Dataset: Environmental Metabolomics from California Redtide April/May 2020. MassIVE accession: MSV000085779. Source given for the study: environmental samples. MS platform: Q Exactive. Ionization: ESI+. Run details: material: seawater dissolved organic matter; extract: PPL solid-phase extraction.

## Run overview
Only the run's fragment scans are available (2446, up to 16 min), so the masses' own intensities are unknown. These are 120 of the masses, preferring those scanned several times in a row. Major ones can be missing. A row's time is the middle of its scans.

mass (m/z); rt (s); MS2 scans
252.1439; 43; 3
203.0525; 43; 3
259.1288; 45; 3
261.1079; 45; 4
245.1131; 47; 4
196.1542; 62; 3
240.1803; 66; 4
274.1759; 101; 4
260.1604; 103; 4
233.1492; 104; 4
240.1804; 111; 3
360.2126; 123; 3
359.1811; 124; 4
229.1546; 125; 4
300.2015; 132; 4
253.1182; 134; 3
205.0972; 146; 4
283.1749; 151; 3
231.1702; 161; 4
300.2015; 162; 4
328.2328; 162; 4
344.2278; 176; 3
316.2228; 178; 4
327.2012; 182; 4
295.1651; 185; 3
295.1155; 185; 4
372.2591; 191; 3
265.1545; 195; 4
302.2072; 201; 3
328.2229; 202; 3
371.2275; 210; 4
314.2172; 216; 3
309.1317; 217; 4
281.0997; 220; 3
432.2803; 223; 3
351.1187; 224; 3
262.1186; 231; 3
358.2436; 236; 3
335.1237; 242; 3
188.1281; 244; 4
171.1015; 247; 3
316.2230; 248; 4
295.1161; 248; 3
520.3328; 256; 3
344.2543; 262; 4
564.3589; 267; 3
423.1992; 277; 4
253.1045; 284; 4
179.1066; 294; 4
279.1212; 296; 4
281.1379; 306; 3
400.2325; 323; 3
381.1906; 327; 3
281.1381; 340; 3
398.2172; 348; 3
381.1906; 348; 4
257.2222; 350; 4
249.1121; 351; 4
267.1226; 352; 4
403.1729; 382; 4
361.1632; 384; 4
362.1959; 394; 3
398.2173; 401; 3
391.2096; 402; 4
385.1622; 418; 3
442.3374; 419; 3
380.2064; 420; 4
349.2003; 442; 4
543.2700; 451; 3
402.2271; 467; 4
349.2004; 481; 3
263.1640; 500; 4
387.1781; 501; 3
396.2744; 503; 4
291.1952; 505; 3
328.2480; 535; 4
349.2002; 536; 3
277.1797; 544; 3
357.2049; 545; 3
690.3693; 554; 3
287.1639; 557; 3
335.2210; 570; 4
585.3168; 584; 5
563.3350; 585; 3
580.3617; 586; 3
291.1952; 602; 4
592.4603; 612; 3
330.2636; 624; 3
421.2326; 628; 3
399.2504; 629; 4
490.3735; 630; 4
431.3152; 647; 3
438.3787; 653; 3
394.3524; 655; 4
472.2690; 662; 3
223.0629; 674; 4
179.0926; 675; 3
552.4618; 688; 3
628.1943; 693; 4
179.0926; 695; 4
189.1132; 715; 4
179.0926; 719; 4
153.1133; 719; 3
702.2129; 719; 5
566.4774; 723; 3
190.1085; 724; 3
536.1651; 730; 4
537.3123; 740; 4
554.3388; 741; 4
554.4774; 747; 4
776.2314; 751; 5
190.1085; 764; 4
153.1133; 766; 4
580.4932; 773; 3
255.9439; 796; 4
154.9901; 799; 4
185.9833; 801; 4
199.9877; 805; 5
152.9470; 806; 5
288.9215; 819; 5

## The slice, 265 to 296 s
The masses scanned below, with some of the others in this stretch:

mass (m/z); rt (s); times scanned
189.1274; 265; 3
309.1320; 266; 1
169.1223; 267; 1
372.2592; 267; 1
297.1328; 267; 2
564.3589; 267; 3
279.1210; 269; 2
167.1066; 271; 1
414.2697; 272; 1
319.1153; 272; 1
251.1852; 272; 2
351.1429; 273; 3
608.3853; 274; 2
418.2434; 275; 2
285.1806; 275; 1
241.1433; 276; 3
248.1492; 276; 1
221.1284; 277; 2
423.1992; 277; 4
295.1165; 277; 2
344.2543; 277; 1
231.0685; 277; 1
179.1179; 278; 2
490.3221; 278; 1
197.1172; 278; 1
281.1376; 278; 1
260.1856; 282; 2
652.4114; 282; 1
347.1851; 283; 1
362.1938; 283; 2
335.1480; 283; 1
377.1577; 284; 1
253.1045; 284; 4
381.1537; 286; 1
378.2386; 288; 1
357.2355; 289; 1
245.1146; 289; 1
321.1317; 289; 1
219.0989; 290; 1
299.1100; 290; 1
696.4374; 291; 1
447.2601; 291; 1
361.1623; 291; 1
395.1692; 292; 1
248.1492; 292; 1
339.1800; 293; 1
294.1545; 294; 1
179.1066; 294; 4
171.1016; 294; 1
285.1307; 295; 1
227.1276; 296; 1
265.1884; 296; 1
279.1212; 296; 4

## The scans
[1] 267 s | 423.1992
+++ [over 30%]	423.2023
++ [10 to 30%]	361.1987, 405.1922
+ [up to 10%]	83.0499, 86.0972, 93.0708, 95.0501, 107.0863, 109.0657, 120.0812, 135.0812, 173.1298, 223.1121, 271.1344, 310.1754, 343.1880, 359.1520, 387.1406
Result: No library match. No formula scored well. Small ions: 120.0812 C8H10N+.

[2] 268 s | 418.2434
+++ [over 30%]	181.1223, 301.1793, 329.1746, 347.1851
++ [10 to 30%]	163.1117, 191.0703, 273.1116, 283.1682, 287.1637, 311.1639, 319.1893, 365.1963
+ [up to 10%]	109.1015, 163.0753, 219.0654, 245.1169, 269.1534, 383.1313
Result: Ion formula probably C20H36NO8+.
Assigned peaks: 365.1963 C20H29O6+ (loss of 2 H2O + NH3); 347.1851 C20H27O5+; 329.1746 C20H25O4+; 287.1637 C18H23O3+; 269.1534 C18H21O2+; 219.0654 C12H11O4+; 191.0703 C11H11O3+; 181.1223 C11H17O2+; 163.1117 C11H15O+; 163.0753 C10H11O2+; 109.1015 C8H13+

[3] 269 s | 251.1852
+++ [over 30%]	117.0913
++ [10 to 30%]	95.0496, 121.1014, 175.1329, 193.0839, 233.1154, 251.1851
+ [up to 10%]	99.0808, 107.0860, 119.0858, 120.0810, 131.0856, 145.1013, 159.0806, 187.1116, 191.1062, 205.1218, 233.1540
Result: Likely formula C12H26O5 ([M+H]+, ion C12H27O5+). Class: Organooxygen compounds.
Possible structures for C12H26O5 [M+H]+ (probability): 0.16 Tetrapropylene glycol, CC(O)COC(C)COC(C)COC(C)CO; 0.07 3-[3-[3-(3-hydroxypropoxy)propoxy]propoxy]propan-1-ol, OCCCOCCCOCCCOCCCO; 0.06 CC(O)COC(C)COCC(C)OCC(C)O; 0.04 CC(O)COCC(C)OC(C)COCC(C)O; 0.67 not listed
Assigned peaks: 251.1851 C12H27O5+ (precursor); 175.1329 C9H19O3+ (loss of C3H8O2); 131.0856 C10H11+; 119.0858 C9H11+; 117.0913 C6H13O2+ (loss of C6H14O3); 107.0860 C8H11+; 99.0808 C6H11O+; 95.0496 C6H7O+

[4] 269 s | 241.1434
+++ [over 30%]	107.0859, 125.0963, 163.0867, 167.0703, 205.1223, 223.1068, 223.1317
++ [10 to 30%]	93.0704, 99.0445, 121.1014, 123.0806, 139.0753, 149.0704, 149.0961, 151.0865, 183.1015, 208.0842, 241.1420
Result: Likely formula C13H20O4 ([M+H]+, ion C13H21O4+).
Assigned peaks: 241.1420 C13H21O4+ (precursor); 205.1223 C13H17O2+ (loss of 2 H2O); 183.1015 C10H15O3+ (loss of C3H6O); 167.0703 C9H11O3+ (loss of C4H10O); 149.0961 C10H13O+ (loss of C3H8O3); 139.0753 C8H11O2+ (loss of C5H10O2); 125.0963 C8H13O+ (loss of C5H8O3); 107.0859 C8H11+ (loss of C5H10O4); 99.0445 C5H7O2+ (loss of C8H14O2); 93.0704 C7H9+ (loss of C6H12O4)

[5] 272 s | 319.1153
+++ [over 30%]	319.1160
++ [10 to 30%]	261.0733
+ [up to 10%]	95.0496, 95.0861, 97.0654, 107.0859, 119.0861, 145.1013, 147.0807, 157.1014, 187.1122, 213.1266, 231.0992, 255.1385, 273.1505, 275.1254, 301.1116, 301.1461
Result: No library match. No formula scored well. Mass differences fit CO2 to 275.1254. Small ions: 157.1014 C12H13+, 119.0861 C9H11+, 107.0859 C8H11+, 97.0654 C6H9O+, 95.0861 C7H11+, 95.0496 C6H7O+.

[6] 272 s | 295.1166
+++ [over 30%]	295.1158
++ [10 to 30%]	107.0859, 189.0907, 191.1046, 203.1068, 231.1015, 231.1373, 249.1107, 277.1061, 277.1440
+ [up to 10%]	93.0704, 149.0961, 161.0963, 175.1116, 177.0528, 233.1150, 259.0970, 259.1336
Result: Ion formula probably C13H20NaO6+.
Assigned peaks: 295.1158 C13H20NaO6+ (precursor); 249.1107 C12H18NaO4+ (loss of CH2O2); 233.1150 C12H18NaO3+ (loss of CH2O3); 203.1068 C13H15O2+; 191.1046 C10H16NaO2+ (loss of C3H4O4); 189.0907 C12H13O2+; 177.0528 C8H10NaO3+ (loss of C5H10O3); 175.1116 C12H15O+; 161.0963 C11H13O+; 149.0961 C10H13O+ (loss of C3H7NaO5); 107.0859 C8H11+ (loss of C5H9NaO6); 93.0704 C7H9+

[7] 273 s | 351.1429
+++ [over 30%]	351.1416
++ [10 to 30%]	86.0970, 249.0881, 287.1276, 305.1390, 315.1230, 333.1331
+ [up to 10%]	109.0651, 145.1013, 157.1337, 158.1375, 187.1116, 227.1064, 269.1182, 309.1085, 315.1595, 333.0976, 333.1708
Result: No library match. No formula scored well. Mass differences fit H2O to 333.1331, 2 H2O to 315.1230, CH2O2 to 305.1390, CH2O2 + H2O to 287.1276. Small ions: 157.1337 C8H17N2O+, 109.0651 C7H9O+, 86.0970 C5H12N+.

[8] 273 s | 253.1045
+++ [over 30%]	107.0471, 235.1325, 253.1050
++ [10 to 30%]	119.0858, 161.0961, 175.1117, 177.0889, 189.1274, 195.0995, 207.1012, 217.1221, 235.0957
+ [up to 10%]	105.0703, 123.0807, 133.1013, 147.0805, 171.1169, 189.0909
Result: Composition C11H18NaO5+; not identified further. Another ion of the same compound would help confirm this.
Assigned peaks: 253.1050 C11H18NaO5+ (precursor); 195.0995 C9H16NaO3+ (loss of C2H2O2); 177.0889 C9H14NaO2+ (loss of C2H4O3); 161.0961 C11H13O+; 147.0805 C10H11O+; 119.0858 C9H11+; 107.0471 C5H8NaO+ (loss of C6H10O4); 105.0703 C8H9+

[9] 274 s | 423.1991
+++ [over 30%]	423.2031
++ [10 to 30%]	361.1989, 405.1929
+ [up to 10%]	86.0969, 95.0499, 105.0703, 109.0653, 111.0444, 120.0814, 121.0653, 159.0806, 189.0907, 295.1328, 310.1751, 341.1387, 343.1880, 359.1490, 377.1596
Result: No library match. No formula scored well. Small ions: 121.0653 C8H9O+, 120.0814 C8H10N+, 111.0444 C6H7O2+, 109.0653 C7H9O+, 105.0703 C8H9+, 86.0969 C5H12N+.

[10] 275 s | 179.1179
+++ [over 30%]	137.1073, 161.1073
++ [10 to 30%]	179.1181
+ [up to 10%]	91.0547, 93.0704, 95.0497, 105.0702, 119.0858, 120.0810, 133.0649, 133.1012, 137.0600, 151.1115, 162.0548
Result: Composition C10H15N2O+; not identified further. Class: Benzene and substituted derivatives.
Assigned peaks: 179.1181 C10H15N2O+ (precursor); 161.1073 C10H13N2+ (loss of H2O); 137.1073 C8H13N2+ (loss of C2H2O); 120.0810 C8H10N+ (loss of C2H5NO); 119.0858 C9H11+ (loss of CH4N2O); 105.0702 C8H9+ (loss of C2H6N2O)

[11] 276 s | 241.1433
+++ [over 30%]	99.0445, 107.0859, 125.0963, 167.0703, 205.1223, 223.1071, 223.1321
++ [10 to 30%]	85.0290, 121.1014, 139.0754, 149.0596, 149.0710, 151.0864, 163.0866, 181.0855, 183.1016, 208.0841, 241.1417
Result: Likely formula C13H20O4 ([M+H]+, ion C13H21O4+).
Assigned peaks: 241.1417 C13H21O4+ (precursor); 205.1223 C13H17O2+ (loss of 2 H2O); 183.1016 C10H15O3+ (loss of C3H6O); 181.0855 C10H13O3+ (loss of C3H8O); 167.0703 C9H11O3+ (loss of C4H10O); 139.0754 C8H11O2+ (loss of C5H10O2); 125.0963 C8H13O+ (loss of C5H8O3); 107.0859 C8H11+ (loss of C5H10O4); 99.0445 C5H7O2+ (loss of C8H14O2); 85.0290 C4H5O2+ (loss of C9H16O2)

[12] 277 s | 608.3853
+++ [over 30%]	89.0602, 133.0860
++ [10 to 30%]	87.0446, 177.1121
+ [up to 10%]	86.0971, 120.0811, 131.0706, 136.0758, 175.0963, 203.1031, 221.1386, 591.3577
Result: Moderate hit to HO-PEG13-OH, OCCOCCOCCOCCOCCOCCOCCOCCOCCOCCOCCOCCOCCO; C26H54O14 as [M+NH4]+. The formula is firmer than the structure.
Assigned peaks: 221.1386 C10H21O5+; 177.1121 C8H17O4+; 89.0602 C4H9O2+; 87.0446 C4H7O2+

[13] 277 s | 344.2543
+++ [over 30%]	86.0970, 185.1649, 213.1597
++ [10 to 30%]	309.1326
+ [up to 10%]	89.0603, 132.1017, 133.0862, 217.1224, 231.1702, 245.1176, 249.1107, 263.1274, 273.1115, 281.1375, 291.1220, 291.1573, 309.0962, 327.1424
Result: Tentatively Val-Leu-Ile, CCC(C)C(NC(=O)C(CC(C)C)NC(=O)C(N)C(C)C)C(=O)O or a related isomer (C17H33N3O4, [M+H]+). Class: Polypeptides.
Assigned peaks: 231.1702 C11H23N2O3+ (loss of C6H11NO); 213.1597 C11H21N2O2+ (loss of C6H13NO2); 185.1649 C10H21N2O+ (loss of C7H13NO3); 86.0970 C5H12N+

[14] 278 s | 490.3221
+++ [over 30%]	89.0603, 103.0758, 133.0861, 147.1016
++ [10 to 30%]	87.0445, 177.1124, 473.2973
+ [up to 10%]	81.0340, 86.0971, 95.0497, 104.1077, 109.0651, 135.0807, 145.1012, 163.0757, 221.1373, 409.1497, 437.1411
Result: [M+NH4]+ of C21H44O11, probably COCCOCCOCCOCCOCCOCCOCCOCCOCCOCCO. Class: Organooxygen compounds.
Possible structures for C21H44O11 [M+NH4]+ (probability): 0.74 COCCOCCOCCOCCOCCOCCOCCOCCOCCOCCO; 0.26 not listed
Assigned peaks: 473.2973 C21H45O11+ (loss of NH3); 177.1124 C8H17O4+; 147.1016 C7H15O3+ (piece *CCOCCOCCOC); 109.0651 C7H9O+; 103.0758 C5H11O2+ (piece *CCOCCOC); 89.0603 C4H9O2+; 87.0445 C4H7O2+

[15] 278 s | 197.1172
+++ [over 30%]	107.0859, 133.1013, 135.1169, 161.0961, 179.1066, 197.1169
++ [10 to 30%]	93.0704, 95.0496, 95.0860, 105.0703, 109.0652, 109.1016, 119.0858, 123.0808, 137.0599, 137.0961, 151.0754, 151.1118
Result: [M+H]+, C11H16O3, CC1(C)CC(O)CC2(C)OC(=O)C=C12, Loliolide [level 2]. (Organoheterocyclic compounds / Benzofurans).
Assigned peaks: 197.1169 C11H17O3+ (precursor); 179.1066 C11H15O2+ (loss of H2O); 161.0961 C11H13O+ (loss of 2 H2O); 151.1118 C10H15O+ (loss of CH2O2); 151.0754 C9H11O2+ (loss of C2H6O); 137.0961 C9H13O+ (loss of C2H4O2); 137.0599 C8H9O2+ (loss of C3H8O); 135.1169 C10H15+ (loss of CH2O3); 119.0858 C9H11+ (loss of C2H6O3); 109.1016 C8H13+ (loss of C3H4O3); 109.0652 C7H9O+ (loss of C4H8O2); 107.0859 C8H11+ (loss of C3H6O3); 105.0703 C8H9+ (loss of C3H8O3); 95.0860 C7H11+ (loss of C4H6O3); 95.0496 C6H7O+ (loss of C5H10O2); 93.0704 C7H9+ (loss of C4H8O3)

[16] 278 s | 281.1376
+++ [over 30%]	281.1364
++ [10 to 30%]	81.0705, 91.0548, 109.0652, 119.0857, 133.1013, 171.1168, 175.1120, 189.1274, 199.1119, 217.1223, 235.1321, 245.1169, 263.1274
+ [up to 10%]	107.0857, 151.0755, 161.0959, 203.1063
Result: C15H20O5, [M+H]+: CC1C(=O)OC2C1CCC1(C)C(=O)C(=O)C(O)C(C)C21 or an isomer (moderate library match).
Assigned peaks: 281.1364 C15H21O5+ (precursor); 263.1274 C15H19O4+ (loss of H2O); 245.1169 C15H17O3+ (loss of 2 H2O); 217.1223 C14H17O2+ (loss of CH2O2 + H2O); 199.1119 C14H15O+; 189.1274 C13H17O+ (loss of C2H4O4); 175.1120 C12H15O+ (loss of C3H6O4); 171.1168 C13H15+ (loss of C2H6O5); 161.0959 C11H13O+ (loss of C4H8O4); 119.0857 C9H11+ (loss of C6H10O5); 109.0652 C7H9O+ (loss of C8H12O4); 107.0857 C8H11+ (loss of C7H10O5); 91.0548 C7H7+ (loss of C8H14O5)

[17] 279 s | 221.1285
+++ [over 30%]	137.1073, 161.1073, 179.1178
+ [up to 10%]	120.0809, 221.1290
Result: Likely formula C12H16N2O2 ([M+H]+, ion C12H17N2O2+). Class: Benzene and substituted derivatives.
Assigned peaks: 221.1290 C12H17N2O2+ (precursor); 179.1178 C10H15N2O+ (loss of C2H2O); 161.1073 C10H13N2+ (loss of C2H4O2); 137.1073 C8H13N2+ (loss of C4H4O2)

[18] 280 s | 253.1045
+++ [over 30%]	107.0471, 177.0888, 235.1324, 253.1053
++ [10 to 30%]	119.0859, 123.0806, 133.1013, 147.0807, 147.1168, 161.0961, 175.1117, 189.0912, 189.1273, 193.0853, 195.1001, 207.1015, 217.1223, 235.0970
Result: Composition C11H18NaO5+; not identified further. Another ion of the same compound would help confirm this.
Assigned peaks: 253.1053 C11H18NaO5+ (precursor); 195.1001 C9H16NaO3+ (loss of C2H2O2); 193.0853 C11H13O3+; 177.0888 C9H14NaO2+ (loss of C2H4O3); 161.0961 C11H13O+; 147.0807 C10H11O+; 119.0859 C9H11+; 107.0471 C5H8NaO+ (loss of C6H10O4)

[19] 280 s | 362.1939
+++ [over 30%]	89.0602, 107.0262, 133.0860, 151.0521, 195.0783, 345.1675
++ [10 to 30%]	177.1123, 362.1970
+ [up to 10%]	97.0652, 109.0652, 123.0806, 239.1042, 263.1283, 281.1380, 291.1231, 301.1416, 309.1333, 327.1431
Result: Tentatively OCCOCCOCCOCCOCCOCCOCCCl (C14H29ClO7, [M+NH4]+). Class: Organooxygen compounds.
Possible structures for C14H29ClO7 [M+NH4]+ (probability): 0.62 OCCOCCOCCOCCOCCOCCOCCCl; 0.38 not listed
Assigned peaks: 362.1970 C14H33ClNO7+ (precursor); 345.1675 C14H30ClO7+ (loss of NH3); 301.1416 C12H26ClO6+ (loss of C2H7NO); 195.0783 C8H16ClO3+; 177.1123 C8H17O4+; 151.0521 C6H12ClO2+; 109.0652 C7H9O+; 107.0262 C4H8ClO+; 89.0602 C4H9O2+

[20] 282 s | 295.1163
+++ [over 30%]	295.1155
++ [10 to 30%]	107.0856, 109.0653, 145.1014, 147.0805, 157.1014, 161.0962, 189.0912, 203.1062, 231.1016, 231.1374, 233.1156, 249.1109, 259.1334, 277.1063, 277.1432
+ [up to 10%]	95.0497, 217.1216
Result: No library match. No formula scored well. Mass differences fit H2O to 277.1063, CH2O2 to 249.1109, CH2O2 + H2O to 231.1016. Small ions: 157.1014 C12H13+, 109.0653 C7H9O+, 107.0856 C8H11+, 95.0497 C6H7O+.

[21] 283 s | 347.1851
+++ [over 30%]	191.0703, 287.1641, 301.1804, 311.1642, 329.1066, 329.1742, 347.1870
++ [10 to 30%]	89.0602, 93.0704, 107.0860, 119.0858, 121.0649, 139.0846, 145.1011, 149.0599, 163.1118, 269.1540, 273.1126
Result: Composition C20H27O5+; not identified further.
Assigned peaks: 347.1870 C20H27O5+ (precursor); 311.1642 C20H23O3+ (loss of 2 H2O); 301.1804 C19H25O3+ (loss of CH2O2); 287.1641 C18H23O3+ (loss of C2H4O2); 273.1126 C16H17O4+ (loss of C4H10O); 269.1540 C18H21O2+ (loss of C2H6O3); 191.0703 C11H11O3+ (loss of C9H16O2); 163.1118 C11H15O+ (loss of C9H12O4); 149.0599 C9H9O2+ (loss of C11H18O3); 121.0649 C8H9O+; 119.0858 C9H11+; 107.0860 C8H11+; 93.0704 C7H9+

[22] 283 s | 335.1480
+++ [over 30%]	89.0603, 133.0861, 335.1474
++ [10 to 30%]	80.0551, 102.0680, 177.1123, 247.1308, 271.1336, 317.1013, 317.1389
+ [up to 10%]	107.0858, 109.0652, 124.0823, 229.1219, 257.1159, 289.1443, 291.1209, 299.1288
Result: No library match. Ranked ion formulas (unconfirmed): C18H23O6+ 0.87. Top candidate: [M+H]+ of C18H22O6. Under C18H23O6+: assigned ions: 317.1389 C18H21O5+, 299.1288 C18H19O4+, 289.1443 C17H21O4+, 271.1336 C17H19O3+, 229.1219 C15H17O2+, 177.1123 C8H17O4+, 109.0652 C7H9O+, 107.0858 C8H11+, 89.0603 C4H9O2+. Mass differences fit H2O to 317.1389, CH2O2 + H2O to 271.1336.

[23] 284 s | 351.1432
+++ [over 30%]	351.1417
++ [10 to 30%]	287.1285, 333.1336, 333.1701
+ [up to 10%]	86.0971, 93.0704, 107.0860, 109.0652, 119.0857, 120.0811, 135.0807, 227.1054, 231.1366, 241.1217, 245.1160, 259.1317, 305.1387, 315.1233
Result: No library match. No formula scored well. Mass differences fit H2O to 333.1336, 2 H2O to 315.1233, CH2O2 to 305.1387, CH2O2 + H2O to 287.1285. Small ions: 120.0811 C8H10N+, 119.0857 C9H11+, 109.0652 C7H9O+, 107.0860 C8H11+, 93.0704 C7H9+.

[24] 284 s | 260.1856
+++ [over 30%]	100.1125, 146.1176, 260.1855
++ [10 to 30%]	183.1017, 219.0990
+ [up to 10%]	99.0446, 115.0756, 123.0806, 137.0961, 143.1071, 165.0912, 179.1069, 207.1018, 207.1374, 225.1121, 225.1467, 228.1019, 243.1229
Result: Ion formula probably C13H26NO4+.
Assigned peaks: 260.1855 C13H26NO4+ (precursor); 183.1017 C10H15O3+; 179.1069 C11H15O2+; 165.0912 C10H13O2+; 146.1176 C7H16NO2+ (loss of C6H10O2); 100.1125 C6H14N+ (loss of C7H12O4)

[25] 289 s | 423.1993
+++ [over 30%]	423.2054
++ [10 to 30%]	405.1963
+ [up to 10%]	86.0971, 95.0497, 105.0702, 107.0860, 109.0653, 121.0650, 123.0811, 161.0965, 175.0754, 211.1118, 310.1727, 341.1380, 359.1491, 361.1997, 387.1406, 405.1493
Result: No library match. No formula scored well. Small ions: 121.0650 C8H9O+, 109.0653 C7H9O+, 107.0860 C8H11+, 105.0702 C8H9+, 95.0497 C6H7O+.

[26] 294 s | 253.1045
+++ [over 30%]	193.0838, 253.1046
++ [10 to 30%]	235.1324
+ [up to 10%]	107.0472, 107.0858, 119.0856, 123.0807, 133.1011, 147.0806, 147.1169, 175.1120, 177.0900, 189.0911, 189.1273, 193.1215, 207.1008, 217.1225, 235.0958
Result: Likely formula C11H18O5 ([M+Na]+, ion C11H18NaO5+).
Assigned peaks: 253.1046 C11H18NaO5+ (precursor); 193.0838 C9H14NaO3+ (loss of C2H4O2); 147.0806 C10H11O+; 119.0856 C9H11+; 107.0858 C8H11+ (loss of C3H7NaO5); 107.0472 C5H8NaO+ (loss of C6H10O4)

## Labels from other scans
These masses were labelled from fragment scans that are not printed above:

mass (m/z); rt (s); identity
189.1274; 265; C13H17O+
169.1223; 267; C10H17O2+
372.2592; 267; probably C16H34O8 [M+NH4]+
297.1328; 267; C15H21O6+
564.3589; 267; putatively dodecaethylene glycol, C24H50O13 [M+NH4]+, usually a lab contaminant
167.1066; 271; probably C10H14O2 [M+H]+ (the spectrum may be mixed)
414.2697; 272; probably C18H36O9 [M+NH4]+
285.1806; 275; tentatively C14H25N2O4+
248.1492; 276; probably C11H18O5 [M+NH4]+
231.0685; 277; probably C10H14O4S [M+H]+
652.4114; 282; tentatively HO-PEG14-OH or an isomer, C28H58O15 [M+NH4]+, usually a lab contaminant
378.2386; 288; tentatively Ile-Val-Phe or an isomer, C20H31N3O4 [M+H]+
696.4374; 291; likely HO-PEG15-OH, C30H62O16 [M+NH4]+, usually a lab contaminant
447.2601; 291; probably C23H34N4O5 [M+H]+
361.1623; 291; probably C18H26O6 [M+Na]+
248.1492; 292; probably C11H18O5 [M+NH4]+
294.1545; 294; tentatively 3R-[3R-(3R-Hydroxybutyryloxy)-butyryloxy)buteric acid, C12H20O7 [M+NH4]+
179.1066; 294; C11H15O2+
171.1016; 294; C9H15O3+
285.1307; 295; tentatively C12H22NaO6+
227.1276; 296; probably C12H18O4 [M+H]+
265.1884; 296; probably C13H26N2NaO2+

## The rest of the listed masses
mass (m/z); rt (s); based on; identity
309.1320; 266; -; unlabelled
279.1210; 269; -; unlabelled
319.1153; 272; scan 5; unlabelled
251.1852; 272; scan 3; probably C12H26O5 [M+H]+
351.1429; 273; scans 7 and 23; unlabelled
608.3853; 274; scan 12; tentatively HO-PEG13-OH or an isomer, C26H54O14 [M+NH4]+, usually a lab contaminant
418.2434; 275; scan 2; tentatively C20H36NO8+
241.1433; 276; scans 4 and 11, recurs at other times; probably C13H20O4 [M+H]+ (perhaps background, or a peak's tail)
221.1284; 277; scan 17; probably C12H16N2O2 [M+H]+
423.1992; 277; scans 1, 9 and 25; unlabelled
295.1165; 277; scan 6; tentatively C13H20NaO6+
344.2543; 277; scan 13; tentatively Val-Leu-Ile or an isomer, C17H33N3O4 [M+H]+
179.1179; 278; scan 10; C10H15N2O+
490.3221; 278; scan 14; likely COCCOCCOCCOCCOCCOCCOCCOCCOCCOCCO, C21H44O11 [M+NH4]+, usually a lab contaminant
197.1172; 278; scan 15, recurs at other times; putatively Loliolide, C11H16O3 [M+H]+ (perhaps background, or a peak's tail)
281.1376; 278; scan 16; tentatively CC1C(=O)OC2C1CCC1(C)C(=O)C(=O)C(O)C(C)C21 or an isomer, C15H20O5 [M+H]+
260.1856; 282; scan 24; tentatively C13H26NO4+
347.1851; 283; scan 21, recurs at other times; C20H27O5+ (perhaps background, or a peak's tail)
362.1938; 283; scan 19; tentatively OCCOCCOCCOCCOCCOCCOCCCl, C14H29ClO7 [M+NH4]+, usually a lab contaminant
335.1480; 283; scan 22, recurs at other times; unlabelled (perhaps background, or a peak's tail)
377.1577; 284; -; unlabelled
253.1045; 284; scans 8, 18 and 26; probably C11H18O5 [M+Na]+
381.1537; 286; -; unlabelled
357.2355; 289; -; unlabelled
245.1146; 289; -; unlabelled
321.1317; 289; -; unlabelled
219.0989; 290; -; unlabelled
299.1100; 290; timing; probably [M+Na]+ of the molecule that gives 294.1545 (C12H20O7)
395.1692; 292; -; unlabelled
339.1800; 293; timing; probably [M+H]+ of the molecule that gives 361.1623 (C18H26O6)
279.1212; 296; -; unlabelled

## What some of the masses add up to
- At 291 s, 2 masses probably come from one molecule, C18H26O6: 361.1623 [M+Na]+ and 339.1800 [M+H]+.
- At 294 s, 2 masses probably come from one molecule, tentatively 3R-[3R-(3R-Hydroxybutyryloxy)-butyryloxy)buteric acid (C12H20O7): 294.1545 [M+NH4]+ and 299.1100 [M+Na]+.